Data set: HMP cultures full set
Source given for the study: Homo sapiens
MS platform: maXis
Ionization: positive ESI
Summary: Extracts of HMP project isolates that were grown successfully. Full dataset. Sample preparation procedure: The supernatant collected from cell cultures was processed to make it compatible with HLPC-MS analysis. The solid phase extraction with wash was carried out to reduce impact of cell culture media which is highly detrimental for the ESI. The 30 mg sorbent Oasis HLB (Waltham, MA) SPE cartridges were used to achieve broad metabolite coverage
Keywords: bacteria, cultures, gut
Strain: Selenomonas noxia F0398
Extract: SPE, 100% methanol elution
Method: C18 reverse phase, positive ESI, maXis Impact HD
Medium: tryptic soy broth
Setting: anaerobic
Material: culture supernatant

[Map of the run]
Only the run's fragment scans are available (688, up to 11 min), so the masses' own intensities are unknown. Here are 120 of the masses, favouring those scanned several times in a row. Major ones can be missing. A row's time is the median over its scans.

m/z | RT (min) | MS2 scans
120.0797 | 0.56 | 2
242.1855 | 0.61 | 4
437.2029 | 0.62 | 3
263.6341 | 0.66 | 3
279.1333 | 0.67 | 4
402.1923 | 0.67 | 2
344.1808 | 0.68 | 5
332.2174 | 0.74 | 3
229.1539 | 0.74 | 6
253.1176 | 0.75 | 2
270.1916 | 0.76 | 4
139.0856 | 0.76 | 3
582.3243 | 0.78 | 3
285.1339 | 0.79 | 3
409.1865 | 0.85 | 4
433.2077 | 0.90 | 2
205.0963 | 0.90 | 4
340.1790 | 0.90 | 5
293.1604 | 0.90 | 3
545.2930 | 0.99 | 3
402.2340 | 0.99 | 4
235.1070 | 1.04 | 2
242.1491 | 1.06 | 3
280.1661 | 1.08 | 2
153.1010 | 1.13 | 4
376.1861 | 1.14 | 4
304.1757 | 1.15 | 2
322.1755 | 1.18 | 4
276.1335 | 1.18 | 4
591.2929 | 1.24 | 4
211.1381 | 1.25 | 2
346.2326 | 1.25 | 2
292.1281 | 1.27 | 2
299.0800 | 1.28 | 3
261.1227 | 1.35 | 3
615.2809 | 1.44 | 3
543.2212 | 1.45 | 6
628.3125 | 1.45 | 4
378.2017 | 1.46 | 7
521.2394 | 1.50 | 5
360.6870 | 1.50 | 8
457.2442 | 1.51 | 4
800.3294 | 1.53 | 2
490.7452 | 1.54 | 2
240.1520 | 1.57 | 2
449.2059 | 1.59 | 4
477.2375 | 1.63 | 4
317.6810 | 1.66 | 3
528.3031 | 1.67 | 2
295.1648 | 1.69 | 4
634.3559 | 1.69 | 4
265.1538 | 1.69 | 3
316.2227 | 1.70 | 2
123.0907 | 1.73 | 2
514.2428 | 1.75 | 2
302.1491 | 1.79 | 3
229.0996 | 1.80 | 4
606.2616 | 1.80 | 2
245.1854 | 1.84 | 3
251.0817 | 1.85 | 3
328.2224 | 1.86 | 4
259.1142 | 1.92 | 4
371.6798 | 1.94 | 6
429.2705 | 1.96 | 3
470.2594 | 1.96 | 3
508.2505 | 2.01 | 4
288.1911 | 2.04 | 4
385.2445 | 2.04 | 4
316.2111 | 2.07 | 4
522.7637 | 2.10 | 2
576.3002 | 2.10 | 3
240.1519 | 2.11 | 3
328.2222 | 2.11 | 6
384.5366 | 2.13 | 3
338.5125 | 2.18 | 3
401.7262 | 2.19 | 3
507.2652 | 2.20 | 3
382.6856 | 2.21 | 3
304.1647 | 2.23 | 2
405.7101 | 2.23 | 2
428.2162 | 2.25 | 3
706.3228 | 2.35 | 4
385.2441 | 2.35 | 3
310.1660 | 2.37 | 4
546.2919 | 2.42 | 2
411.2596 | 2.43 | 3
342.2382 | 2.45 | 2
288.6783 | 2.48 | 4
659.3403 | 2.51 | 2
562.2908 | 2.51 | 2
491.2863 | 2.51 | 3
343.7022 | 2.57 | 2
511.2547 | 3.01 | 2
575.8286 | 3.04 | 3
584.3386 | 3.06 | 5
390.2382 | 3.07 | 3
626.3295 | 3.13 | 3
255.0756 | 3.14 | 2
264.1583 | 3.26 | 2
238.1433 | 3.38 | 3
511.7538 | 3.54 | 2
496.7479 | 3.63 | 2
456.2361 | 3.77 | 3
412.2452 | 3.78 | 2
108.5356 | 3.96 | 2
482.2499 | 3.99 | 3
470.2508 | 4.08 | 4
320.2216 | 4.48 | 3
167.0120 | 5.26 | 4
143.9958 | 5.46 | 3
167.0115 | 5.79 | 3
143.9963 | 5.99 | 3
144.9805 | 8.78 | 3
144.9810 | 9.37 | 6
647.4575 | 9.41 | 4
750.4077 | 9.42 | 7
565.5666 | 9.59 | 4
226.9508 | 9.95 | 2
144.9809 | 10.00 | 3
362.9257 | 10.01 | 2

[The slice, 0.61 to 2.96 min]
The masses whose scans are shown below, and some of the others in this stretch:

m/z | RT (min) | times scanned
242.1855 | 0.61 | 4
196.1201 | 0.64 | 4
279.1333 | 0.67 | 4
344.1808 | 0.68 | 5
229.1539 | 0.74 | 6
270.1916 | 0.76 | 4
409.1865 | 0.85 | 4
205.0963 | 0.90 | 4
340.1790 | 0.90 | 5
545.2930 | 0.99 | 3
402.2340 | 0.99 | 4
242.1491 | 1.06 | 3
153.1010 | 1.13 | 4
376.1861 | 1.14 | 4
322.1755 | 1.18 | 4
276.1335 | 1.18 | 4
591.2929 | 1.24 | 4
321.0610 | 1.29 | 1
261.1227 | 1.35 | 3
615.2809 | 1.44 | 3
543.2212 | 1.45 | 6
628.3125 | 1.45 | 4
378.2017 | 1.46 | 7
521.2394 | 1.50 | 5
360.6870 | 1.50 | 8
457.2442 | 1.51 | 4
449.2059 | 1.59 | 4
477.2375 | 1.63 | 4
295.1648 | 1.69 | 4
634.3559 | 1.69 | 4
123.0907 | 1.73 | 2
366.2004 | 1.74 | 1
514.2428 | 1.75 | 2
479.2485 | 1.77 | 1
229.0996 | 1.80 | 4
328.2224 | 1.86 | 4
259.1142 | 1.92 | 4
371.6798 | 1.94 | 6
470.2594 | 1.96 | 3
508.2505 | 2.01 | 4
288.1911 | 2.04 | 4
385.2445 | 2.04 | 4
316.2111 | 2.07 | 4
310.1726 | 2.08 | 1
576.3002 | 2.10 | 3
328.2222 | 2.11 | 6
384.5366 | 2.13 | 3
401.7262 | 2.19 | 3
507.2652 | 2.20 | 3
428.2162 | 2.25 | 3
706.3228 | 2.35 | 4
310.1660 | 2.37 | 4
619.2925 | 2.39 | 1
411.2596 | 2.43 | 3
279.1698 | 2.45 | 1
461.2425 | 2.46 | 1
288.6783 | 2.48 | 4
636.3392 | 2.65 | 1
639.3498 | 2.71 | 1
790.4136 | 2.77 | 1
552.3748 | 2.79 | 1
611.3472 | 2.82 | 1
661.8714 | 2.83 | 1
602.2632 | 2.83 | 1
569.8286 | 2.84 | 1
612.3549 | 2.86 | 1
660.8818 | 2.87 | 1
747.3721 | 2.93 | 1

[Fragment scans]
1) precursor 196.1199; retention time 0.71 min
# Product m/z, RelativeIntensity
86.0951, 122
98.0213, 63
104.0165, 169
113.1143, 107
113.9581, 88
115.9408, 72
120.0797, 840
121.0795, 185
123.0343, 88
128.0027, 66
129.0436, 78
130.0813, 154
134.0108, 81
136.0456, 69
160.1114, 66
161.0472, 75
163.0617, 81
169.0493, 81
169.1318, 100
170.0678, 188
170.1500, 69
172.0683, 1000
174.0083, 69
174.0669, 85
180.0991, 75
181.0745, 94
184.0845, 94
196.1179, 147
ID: Small ions: 120.0797 C8H10N+, 86.0951 C5H12N+. Commonly read as 120.0797 (phenylalanine immonium), though other structures fit.

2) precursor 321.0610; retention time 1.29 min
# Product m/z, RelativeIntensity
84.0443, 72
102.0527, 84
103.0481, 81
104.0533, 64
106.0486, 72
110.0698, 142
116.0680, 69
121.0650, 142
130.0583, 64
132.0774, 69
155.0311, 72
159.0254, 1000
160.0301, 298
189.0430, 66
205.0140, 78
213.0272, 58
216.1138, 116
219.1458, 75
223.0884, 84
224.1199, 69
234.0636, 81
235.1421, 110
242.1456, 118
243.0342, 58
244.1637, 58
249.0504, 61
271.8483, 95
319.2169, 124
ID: [M+Na]+ of C11H14N4O4S, probably 5'-Methylthioinosine, CSCC1OC(n2cnc3c(=O)[nH]cnc32)C(O)C1O. Another ion of the same compound would help confirm this. Confidence 0.79.
Peak assignments:
84.0443 C4H6NO+
104.0533 C4H10NS+
106.0486 C3H8NO3+
110.0698 C5H8N3+
121.0650 C8H9O+
132.0774 C7H11NNa+
189.0430 C5H9N4O2S+
205.0140 C6H6N4NaOS+
213.0272 C9H6N2NaO3+

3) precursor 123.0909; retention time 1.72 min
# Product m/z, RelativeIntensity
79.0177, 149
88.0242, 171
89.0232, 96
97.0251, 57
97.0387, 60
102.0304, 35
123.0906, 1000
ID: Tentative composition C7H11N2+. This scan alone may not settle the call.

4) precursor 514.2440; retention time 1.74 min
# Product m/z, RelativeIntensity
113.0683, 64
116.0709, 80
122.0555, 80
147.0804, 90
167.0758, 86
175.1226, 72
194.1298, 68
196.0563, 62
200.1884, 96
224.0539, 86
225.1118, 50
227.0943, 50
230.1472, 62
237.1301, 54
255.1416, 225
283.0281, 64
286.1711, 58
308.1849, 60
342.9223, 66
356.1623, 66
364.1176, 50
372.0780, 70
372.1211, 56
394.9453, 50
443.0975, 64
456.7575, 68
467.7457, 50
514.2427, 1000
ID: C21H36N7O6S+; most likely C21H35N7O6S as [M+H]+. No structure assigned. This scan alone may not settle the call. Confidence 0.77.
Peak assignments:
116.0709 C5H10NO2+
147.0804 C10H11O+
175.1226 C11H15N2+
283.0281 C7H5N7O6+•
286.1711 C8H24N5O6+
356.1623 C16H26N3O4S+
372.1211 C15H22N3O6S+
514.2427 C21H36N7O6S+ precursor

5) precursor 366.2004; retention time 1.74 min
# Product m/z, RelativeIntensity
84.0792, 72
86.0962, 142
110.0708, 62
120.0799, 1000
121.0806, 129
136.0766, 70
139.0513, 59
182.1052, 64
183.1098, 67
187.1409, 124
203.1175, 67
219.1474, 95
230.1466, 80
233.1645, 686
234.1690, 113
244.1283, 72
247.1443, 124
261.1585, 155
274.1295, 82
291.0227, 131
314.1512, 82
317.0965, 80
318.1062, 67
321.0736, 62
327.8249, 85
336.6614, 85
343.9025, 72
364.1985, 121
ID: Tentative composition C18H28N3O5+. Confidence 0.58.
Peak assignments:
84.0792 C5H10N+
86.0962 C5H12N+
110.0708 C5H8N3+
120.0799 C8H10N+
203.1175 C12H15N2O+
219.1474 C13H19N2O+
233.1645 C14H21N2O+
244.1283 C10H18N3O4+
247.1443 C14H19N2O2+
261.1585 C15H21N2O2+
Candidates for C18H27N3O5 [M+H]+, with the chance of each:
Phe-Ile-Ser, CCC(C)C(NC(=O)C(N)Cc1ccccc1)C(=O)NC(CO)C(=O)O: 0.21
Phe-Leu-Ser, CC(C)CC(NC(=O)C(N)Cc1ccccc1)C(=O)NC(CO)C(=O)O: 0.11
Leu-Phe-Ser, CC(C)CC(N)C(=O)NC(Cc1ccccc1)C(=O)NC(CO)C(=O)O: 0.07
Phe-Thr-Val, CC(C)C(NC(=O)C(NC(=O)C(N)Cc1ccccc1)C(C)O)C(=O)O: 0.04
other: 0.57

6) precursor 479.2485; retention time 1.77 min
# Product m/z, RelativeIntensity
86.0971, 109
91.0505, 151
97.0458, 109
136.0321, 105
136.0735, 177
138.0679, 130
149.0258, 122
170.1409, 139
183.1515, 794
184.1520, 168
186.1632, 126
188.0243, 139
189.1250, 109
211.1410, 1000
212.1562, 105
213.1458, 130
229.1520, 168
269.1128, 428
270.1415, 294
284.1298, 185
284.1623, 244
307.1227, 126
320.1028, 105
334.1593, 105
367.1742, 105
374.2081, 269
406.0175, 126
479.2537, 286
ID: C23H35N4O7+; most likely C23H34N4O7 as [M+H]+. No structure assigned. Confidence 0.90. Likely class: Polypeptides. This scan alone may not settle the call.
Peak assignments:
86.0971 C5H12N+
91.0505 C2H7N2O2+
136.0735 C6H8N4+•
138.0679 C8H10O2+•
212.1562 C16H20+•
229.1520 C11H21N2O3+
269.1128 C12H17N2O5+
270.1415 C12H20N3O4+
284.1623 C18H22NO2+
307.1227 C10H19N4O7+
320.1028 C20H16O4+•
334.1593 C13H24N3O7+
374.2081 C20H28N3O4+

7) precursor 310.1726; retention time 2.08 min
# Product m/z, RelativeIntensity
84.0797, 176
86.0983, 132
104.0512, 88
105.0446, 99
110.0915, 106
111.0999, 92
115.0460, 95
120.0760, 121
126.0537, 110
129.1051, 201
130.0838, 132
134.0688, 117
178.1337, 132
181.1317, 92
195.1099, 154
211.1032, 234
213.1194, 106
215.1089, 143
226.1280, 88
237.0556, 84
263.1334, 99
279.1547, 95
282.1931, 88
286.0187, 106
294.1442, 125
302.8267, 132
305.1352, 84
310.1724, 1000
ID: Tentative composition C13H25N3NaO4+. Another ion of the same compound would help confirm this.

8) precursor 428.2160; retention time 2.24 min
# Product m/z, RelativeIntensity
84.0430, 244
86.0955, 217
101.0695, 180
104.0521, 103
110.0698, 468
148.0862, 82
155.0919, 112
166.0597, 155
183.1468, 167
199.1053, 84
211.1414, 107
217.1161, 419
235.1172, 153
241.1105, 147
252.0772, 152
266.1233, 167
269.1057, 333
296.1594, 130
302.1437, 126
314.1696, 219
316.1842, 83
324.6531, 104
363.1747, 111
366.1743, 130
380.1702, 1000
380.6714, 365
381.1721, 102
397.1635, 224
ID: Small ions: 101.0695 C4H9N2O+, 86.0955 C5H12N+. Commonly read as 86.0955 (leucine or isoleucine immonium), though other structures fit.

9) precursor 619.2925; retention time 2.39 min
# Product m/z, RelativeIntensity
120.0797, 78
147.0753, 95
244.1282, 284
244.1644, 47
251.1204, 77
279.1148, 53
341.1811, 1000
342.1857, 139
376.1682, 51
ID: C29H43N6O7S+; most likely C29H42N6O7S as [M+H]+. No structure assigned. Confidence 0.96. Likely class: Polypeptides.
Peak assignments:
120.0797 C8H10N+
147.0753 C5H11N2O3+
244.1282 C10H18N3O4+
244.1644 C11H22N3O3+
Candidates for C29H42N6O7S [M+H]+, with the chance of each:
CSCCC(N)C(=O)NC(Cc1ccccc1)C(=O)N1CCCC1C(=O)N1CCCC1C(=O)NC(CCC(N)=O)C(=O)O (in silico): 0.22
other: 0.78

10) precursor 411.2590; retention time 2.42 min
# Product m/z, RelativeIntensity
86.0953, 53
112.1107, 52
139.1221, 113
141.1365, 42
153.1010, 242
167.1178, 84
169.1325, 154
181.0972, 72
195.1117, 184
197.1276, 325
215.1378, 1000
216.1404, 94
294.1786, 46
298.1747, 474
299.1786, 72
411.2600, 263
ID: C20H35N4O5+; most likely C20H34N4O5 as [M+H]+. No structure assigned. Confidence 0.93.
Peak assignments:
86.0953 C5H12N+
112.1107 C7H14N+
139.1221 C8H15N2+
153.1010 C8H13N2O+
167.1178 C9H15N2O+
169.1325 C9H17N2O+
181.0972 C9H13N2O2+
195.1117 C10H15N2O2+
197.1276 C10H17N2O2+
215.1378 C10H19N2O3+
294.1786 C15H24N3O3+
298.1747 C14H24N3O4+
411.2600 C20H35N4O5+ precursor

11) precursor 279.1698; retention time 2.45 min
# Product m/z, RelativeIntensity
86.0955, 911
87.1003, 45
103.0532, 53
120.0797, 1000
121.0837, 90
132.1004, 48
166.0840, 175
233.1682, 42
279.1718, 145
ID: [M+H]+ of C15H22N2O3. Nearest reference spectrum H-Leu-Phe-OH, CC(C)CC(N)C(=O)NC(Cc1ccccc1)C(=O)O; the fit is partial, so an isomer is as likely. The isomer Phenylalanylisoleucine (CCC(C)C(NC(=O)C(N)Cc1ccccc1)C(=O)O) fits about as well.
Peak assignments:
86.0955 C5H12N+
103.0532 C8H7+
120.0797 C8H10N+
166.0840 C9H12NO2+

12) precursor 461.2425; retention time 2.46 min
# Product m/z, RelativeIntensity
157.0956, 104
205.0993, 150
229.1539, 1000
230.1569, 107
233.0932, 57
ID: Composition C20H37N4O6S+; not identified further. Confidence 1.00. Likely class: Carboxylic acids and derivatives.
Peak assignments:
157.0956 C7H13N2O2+
229.1539 C11H21N2O3+

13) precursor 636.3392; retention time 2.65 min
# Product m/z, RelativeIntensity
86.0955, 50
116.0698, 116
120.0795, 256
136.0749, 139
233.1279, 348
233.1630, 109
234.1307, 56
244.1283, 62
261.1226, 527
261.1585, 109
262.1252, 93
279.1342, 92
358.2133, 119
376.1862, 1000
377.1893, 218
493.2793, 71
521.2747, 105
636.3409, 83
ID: C34H46N5O7+; most likely C34H45N5O7 as [M+H]+. No structure assigned. Confidence 0.97.
Peak assignments:
86.0955 C5H12N+
116.0698 C5H10NO2+
120.0795 C8H10N+
136.0749 C8H10NO+
233.1279 C13H17N2O2+
233.1630 C14H21N2O+
244.1283 C10H18N3O4+
261.1226 C14H17N2O3+
261.1585 C15H21N2O2+
358.2133 C25H28NO+
521.2747 C29H37N4O5+
636.3409 C34H46N5O7+ precursor
Candidates for C34H45N5O7 [M+H]+, with the chance of each:
CC(C)CC(NC(=O)C(N)Cc1ccccc1)C(=O)N1CCCC1C(=O)NC(Cc1ccc(O)cc1)C(=O)N1CCCC1C(=O)O (in silico): 0.06
CCC(C)C(NC(=O)C(N)Cc1ccccc1)C(=O)N1CCCC1C(=O)NC(Cc1ccc(O)cc1)C(=O)N1CCCC1C(=O)O (in silico): 0.05
other: 0.89

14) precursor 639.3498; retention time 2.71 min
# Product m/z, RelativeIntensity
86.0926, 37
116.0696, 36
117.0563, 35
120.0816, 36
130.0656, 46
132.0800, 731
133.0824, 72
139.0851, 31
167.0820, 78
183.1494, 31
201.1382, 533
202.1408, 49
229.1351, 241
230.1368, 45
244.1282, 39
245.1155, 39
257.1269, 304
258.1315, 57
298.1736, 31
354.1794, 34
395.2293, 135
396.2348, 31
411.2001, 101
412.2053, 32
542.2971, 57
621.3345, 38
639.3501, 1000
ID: C33H47N6O7+; most likely C33H46N6O7 as [M+H]+. No structure assigned. Confidence 0.93.
Peak assignments:
116.0696 C5H10NO2+
130.0656 C9H8N+
132.0800 C9H10N+
139.0851 C7H11N2O+
183.1494 C10H19N2O+
201.1382 C13H17N2+
244.1282 C10H18N3O4+
245.1155 C15H17O3+
257.1269 C15H17N2O2+
298.1736 C14H24N3O4+
354.1794 C20H24N3O3+
411.2001 C22H27N4O4+
621.3345 C33H45N6O6+
639.3501 C33H47N6O7+ precursor

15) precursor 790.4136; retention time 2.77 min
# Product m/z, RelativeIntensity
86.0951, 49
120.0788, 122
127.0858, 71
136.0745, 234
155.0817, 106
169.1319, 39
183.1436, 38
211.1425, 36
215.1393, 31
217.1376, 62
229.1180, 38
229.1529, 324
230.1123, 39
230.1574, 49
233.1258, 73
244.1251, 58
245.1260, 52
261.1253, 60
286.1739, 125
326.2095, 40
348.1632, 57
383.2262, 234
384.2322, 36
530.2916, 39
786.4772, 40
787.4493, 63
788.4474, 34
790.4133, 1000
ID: [M+H]+ of C41H55N7O9; probably CCC(C)C(NC(=O)C1CCCN1C(=O)CNC(=O)C1CCCN1C(=O)C(Cc1ccccc1)NC(=O)C1CCCN1C(=O)C(N)Cc1ccc(O)cc1)C(=O)O or a near isomer. Confidence 0.72.
Peak assignments:
86.0951 C5H12N+
120.0788 C8H10N+
127.0858 C6H11N2O+
136.0745 C8H10NO+
155.0817 C7H11N2O2+
169.1319 C9H17N2O+
211.1425 C11H19N2O2+
215.1393 C10H19N2O3+
229.1529 C11H21N2O3+
244.1251 C5H18N5O6+
245.1260 C14H17N2O2+
261.1253 C19H17O+
326.2095 C21H28NO2+
790.4133 C41H56N7O9+ precursor

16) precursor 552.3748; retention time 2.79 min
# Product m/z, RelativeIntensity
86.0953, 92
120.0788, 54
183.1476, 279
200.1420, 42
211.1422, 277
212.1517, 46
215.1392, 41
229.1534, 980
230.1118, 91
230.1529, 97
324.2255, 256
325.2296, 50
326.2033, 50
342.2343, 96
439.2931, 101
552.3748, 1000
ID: C28H50N5O6+; most likely C28H49N5O6 as [M+H]+. No structure assigned. Confidence 0.94.
Peak assignments:
86.0953 C5H12N+
120.0788 C8H10N+
183.1476 C10H19N2O+
200.1420 C14H18N+
211.1422 C11H19N2O2+
215.1392 C10H19N2O3+
229.1534 C11H21N2O3+
230.1118 C9H16N3O4+
230.1529 C15H20NO+
324.2255 C17H30N3O3+
439.2931 C27H39N2O3+
552.3748 C28H50N5O6+ precursor
Candidates for C28H49N5O6 [M+H]+, with the chance of each:
CC(C)CC(N)C(=O)N1CCCC1C(=O)NC(CC(C)C)C(=O)N1CCCC1C(=O)NC(CC(C)C)C(=O)O: 0.33
CCC(C)C(N)C(=O)N1CCCC1C(=O)NC(C(=O)N1CCCC1C(=O)NC(C(=O)O)C(C)CC)C(C)CC (in silico): 0.10
other: 0.57

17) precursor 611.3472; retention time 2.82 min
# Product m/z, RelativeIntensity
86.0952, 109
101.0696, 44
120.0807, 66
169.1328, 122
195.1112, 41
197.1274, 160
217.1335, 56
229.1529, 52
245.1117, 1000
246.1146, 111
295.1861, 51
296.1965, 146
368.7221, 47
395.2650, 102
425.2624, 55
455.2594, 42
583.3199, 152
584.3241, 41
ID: Small ions: 120.0807 C8H10N+, 86.0952 C5H12N+.

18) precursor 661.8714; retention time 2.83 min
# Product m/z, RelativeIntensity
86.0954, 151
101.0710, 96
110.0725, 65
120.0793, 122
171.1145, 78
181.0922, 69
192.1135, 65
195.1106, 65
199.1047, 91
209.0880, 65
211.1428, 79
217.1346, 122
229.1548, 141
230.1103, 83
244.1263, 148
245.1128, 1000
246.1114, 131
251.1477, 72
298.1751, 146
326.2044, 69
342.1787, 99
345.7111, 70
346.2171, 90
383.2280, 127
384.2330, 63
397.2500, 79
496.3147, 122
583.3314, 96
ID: Small ions: 101.0710 C4H9N2O+, 86.0954 C5H12N+. Commonly read as 86.0954 (leucine or isoleucine immonium), though other structures fit.

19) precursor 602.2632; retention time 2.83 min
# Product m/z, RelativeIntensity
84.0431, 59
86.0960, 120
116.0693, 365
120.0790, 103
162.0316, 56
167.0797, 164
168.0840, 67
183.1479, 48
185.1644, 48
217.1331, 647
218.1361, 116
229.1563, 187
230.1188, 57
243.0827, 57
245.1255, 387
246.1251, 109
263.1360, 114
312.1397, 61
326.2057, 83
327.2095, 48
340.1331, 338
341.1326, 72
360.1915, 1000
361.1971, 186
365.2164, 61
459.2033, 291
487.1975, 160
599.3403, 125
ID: C29H40N5O7S+; most likely C29H39N5O7S as [M+H]+. No structure assigned. Confidence 0.97. Likely class: Polypeptides.
Peak assignments:
84.0431 C4H6NO+
86.0960 C5H12N+
116.0693 C5H10NO2+
120.0790 C8H10N+
162.0316 C4H8N3O2S+
167.0797 C8H11N2O2+
183.1479 C10H19N2O+
185.1644 C10H21N2O+
217.1331 C13H17N2O+
229.1563 C16H21O+
230.1188 C11H20NO2S+
243.0827 C15H15OS+
312.1397 C19H22NOS+
326.2057 C16H28N3O4+
341.1326 C15H21N2O7+
365.2164 C18H29N4O4+
Candidates for C29H39N5O7S [M+H]+, with the chance of each:
CSCCC(NC(=O)C1CCC(=O)N1)C(=O)N1CCCC1C(=O)NC(Cc1ccccc1)C(=O)N1CCCC1C(=O)O (in silico): 0.21
other: 0.79

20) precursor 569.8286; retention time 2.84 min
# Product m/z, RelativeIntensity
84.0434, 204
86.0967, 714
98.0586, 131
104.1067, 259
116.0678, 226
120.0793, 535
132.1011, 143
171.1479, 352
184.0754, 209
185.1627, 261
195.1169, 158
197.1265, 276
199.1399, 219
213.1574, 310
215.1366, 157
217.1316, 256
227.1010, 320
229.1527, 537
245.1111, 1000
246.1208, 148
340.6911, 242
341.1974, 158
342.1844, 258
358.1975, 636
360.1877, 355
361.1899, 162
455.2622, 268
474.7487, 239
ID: Small ions: 104.1067 C5H14NO+, 86.0967 C5H12N+, 84.0434 C4H6NO+. Commonly read as 104.1067 (choline), 84.0434 (glutamate or glutamine fragment), though other structures fit.

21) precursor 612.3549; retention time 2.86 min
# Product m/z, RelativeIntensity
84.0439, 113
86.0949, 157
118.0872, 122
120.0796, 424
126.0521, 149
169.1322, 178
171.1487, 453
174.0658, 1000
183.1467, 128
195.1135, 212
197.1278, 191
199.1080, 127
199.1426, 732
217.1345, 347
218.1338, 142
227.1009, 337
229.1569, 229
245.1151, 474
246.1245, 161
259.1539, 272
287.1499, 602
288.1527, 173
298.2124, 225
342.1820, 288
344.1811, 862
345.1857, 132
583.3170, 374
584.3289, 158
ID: Small ions: 120.0796 C8H10N+, 86.0949 C5H12N+, 84.0439 C4H6NO+. Commonly read as 120.0796 (phenylalanine immonium), 86.0949 (leucine or isoleucine immonium), though other structures fit.

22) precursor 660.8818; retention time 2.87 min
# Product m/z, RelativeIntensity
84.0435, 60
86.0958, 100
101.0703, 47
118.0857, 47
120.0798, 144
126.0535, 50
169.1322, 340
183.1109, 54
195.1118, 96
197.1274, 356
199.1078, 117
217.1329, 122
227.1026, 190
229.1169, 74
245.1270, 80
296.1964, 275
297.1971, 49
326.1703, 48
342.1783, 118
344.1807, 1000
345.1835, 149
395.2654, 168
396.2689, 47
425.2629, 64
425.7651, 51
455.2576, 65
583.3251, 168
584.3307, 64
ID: Small ions: 120.0798 C8H10N+, 86.0958 C5H12N+, 84.0435 C4H6NO+.

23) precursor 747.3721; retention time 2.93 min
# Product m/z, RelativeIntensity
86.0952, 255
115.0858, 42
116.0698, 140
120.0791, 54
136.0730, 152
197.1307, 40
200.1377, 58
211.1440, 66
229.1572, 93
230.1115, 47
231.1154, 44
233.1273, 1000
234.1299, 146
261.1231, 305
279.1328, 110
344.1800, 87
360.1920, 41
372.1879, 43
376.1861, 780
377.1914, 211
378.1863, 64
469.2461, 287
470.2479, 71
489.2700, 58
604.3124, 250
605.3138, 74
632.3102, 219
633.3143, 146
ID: C39H51N6O9+; most likely C39H50N6O9 as [M+H]+. No structure assigned. Confidence 0.95. Likely class: Polypeptides.
Peak assignments:
86.0952 C5H12N+
115.0858 C5H11N2O+
116.0698 C5H10NO2+
120.0791 C8H10N+
197.1307 C15H17+
200.1377 C9H18N3O2+
211.1440 C11H19N2O2+
229.1572 C16H21O+
230.1115 C9H16N3O4+
231.1154 C18H15+
233.1273 C13H17N2O2+
261.1231 C14H17N2O3+
344.1800 C15H26N3O6+
469.2461 C30H33N2O3+
Candidates for C39H50N6O9 [M+H]+, with the chance of each:
CC(C)CC(NC(=O)C(Cc1ccccc1)NC(=O)C1CCC(=O)N1)C(=O)N1CCCC1C(=O)NC(Cc1ccc(O)cc1)C(=O)N1CCCC1C(=O)O (in silico): 0.18
other: 0.82

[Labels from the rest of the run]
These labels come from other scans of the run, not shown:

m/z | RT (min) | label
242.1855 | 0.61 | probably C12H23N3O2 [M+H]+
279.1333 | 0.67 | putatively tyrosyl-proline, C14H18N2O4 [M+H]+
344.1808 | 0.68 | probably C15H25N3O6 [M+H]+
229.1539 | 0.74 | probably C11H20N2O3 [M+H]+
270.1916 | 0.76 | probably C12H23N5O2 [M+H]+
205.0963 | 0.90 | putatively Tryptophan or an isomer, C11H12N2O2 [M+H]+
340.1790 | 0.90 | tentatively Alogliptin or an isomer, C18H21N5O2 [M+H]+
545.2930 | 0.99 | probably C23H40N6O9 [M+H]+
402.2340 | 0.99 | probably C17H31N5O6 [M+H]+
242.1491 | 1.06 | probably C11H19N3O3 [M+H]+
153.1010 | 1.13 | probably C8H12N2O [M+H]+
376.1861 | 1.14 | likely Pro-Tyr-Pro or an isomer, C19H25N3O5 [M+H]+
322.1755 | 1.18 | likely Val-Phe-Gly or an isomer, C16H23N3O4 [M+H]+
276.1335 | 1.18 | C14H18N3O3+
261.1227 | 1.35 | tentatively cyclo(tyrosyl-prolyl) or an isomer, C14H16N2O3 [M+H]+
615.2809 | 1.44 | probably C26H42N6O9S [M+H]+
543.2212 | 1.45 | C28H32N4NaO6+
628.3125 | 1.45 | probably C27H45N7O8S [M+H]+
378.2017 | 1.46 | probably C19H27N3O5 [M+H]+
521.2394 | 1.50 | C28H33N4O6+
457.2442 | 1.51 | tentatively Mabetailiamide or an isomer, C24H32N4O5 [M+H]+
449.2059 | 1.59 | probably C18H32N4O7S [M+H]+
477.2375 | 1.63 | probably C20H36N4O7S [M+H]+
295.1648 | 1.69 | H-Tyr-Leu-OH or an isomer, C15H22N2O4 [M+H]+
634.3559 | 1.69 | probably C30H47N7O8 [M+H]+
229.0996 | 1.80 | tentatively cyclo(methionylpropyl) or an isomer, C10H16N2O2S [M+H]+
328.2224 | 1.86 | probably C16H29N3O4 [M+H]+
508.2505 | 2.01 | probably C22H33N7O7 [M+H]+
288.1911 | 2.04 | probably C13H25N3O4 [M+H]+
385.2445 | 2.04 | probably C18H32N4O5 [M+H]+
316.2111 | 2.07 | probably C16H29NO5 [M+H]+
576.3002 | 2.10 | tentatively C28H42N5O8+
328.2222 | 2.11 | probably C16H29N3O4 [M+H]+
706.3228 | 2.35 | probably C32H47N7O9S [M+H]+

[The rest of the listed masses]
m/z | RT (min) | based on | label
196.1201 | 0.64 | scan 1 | unassigned
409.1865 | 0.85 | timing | probably [2M+H]+ of the molecule that gives 205.0963 (putatively Tryptophan or an isomer)
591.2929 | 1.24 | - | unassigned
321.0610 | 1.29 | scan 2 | likely 5'-Methylthioinosine, C11H14N4O4S [M+Na]+
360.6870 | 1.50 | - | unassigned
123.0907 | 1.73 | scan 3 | tentatively C7H11N2+
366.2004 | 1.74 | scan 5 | tentatively C18H28N3O5+
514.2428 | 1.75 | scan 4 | probably C21H35N7O6S [M+H]+
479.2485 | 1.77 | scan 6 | probably C23H34N4O7 [M+H]+
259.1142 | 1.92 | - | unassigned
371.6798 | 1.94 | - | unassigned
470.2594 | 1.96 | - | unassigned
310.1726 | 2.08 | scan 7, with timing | probably [M+Na]+ of the molecule that gives 288.1911 (C13H25N3O4)
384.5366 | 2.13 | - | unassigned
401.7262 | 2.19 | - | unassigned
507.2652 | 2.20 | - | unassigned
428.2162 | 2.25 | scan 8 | unassigned
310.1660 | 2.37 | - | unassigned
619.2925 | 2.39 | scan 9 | probably C29H42N6O7S [M+H]+
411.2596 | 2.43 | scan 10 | probably C20H34N4O5 [M+H]+
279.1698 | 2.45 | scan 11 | tentatively H-Leu-Phe-OH or an isomer, C15H22N2O3 [M+H]+
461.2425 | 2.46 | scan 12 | C20H37N4O6S+
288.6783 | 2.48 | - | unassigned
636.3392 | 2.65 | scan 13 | probably C34H45N5O7 [M+H]+
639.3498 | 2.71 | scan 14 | probably C33H46N6O7 [M+H]+
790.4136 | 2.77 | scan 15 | likely CCC(C)C(NC(=O)C1CCCN1C(=O)CNC(=O)C1CCCN1C(=O)C(Cc1ccccc1)NC(=O)C1CCCN1C(=O)C(N)Cc1ccc(O)cc1)C(=O)O or an isomer, C41H55N7O9 [M+H]+
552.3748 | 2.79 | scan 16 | probably C28H49N5O6 [M+H]+
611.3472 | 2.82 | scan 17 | unassigned
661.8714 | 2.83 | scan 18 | unassigned
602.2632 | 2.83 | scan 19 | probably C29H39N5O7S [M+H]+
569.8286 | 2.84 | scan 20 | unassigned
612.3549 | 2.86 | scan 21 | unassigned
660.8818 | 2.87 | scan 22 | unassigned
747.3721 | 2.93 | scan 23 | probably C39H50N6O9 [M+H]+

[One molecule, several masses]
- At 0.90 min, 2 masses probably come from one molecule, putatively Tryptophan or an isomer (C11H12N2O2): 205.0963 [M+H]+ and 409.1865 [2M+H]+.
- At 2.04 min, 2 masses probably come from one molecule, C13H25N3O4: 288.1911 [M+H]+ and 310.1726 [M+Na]+.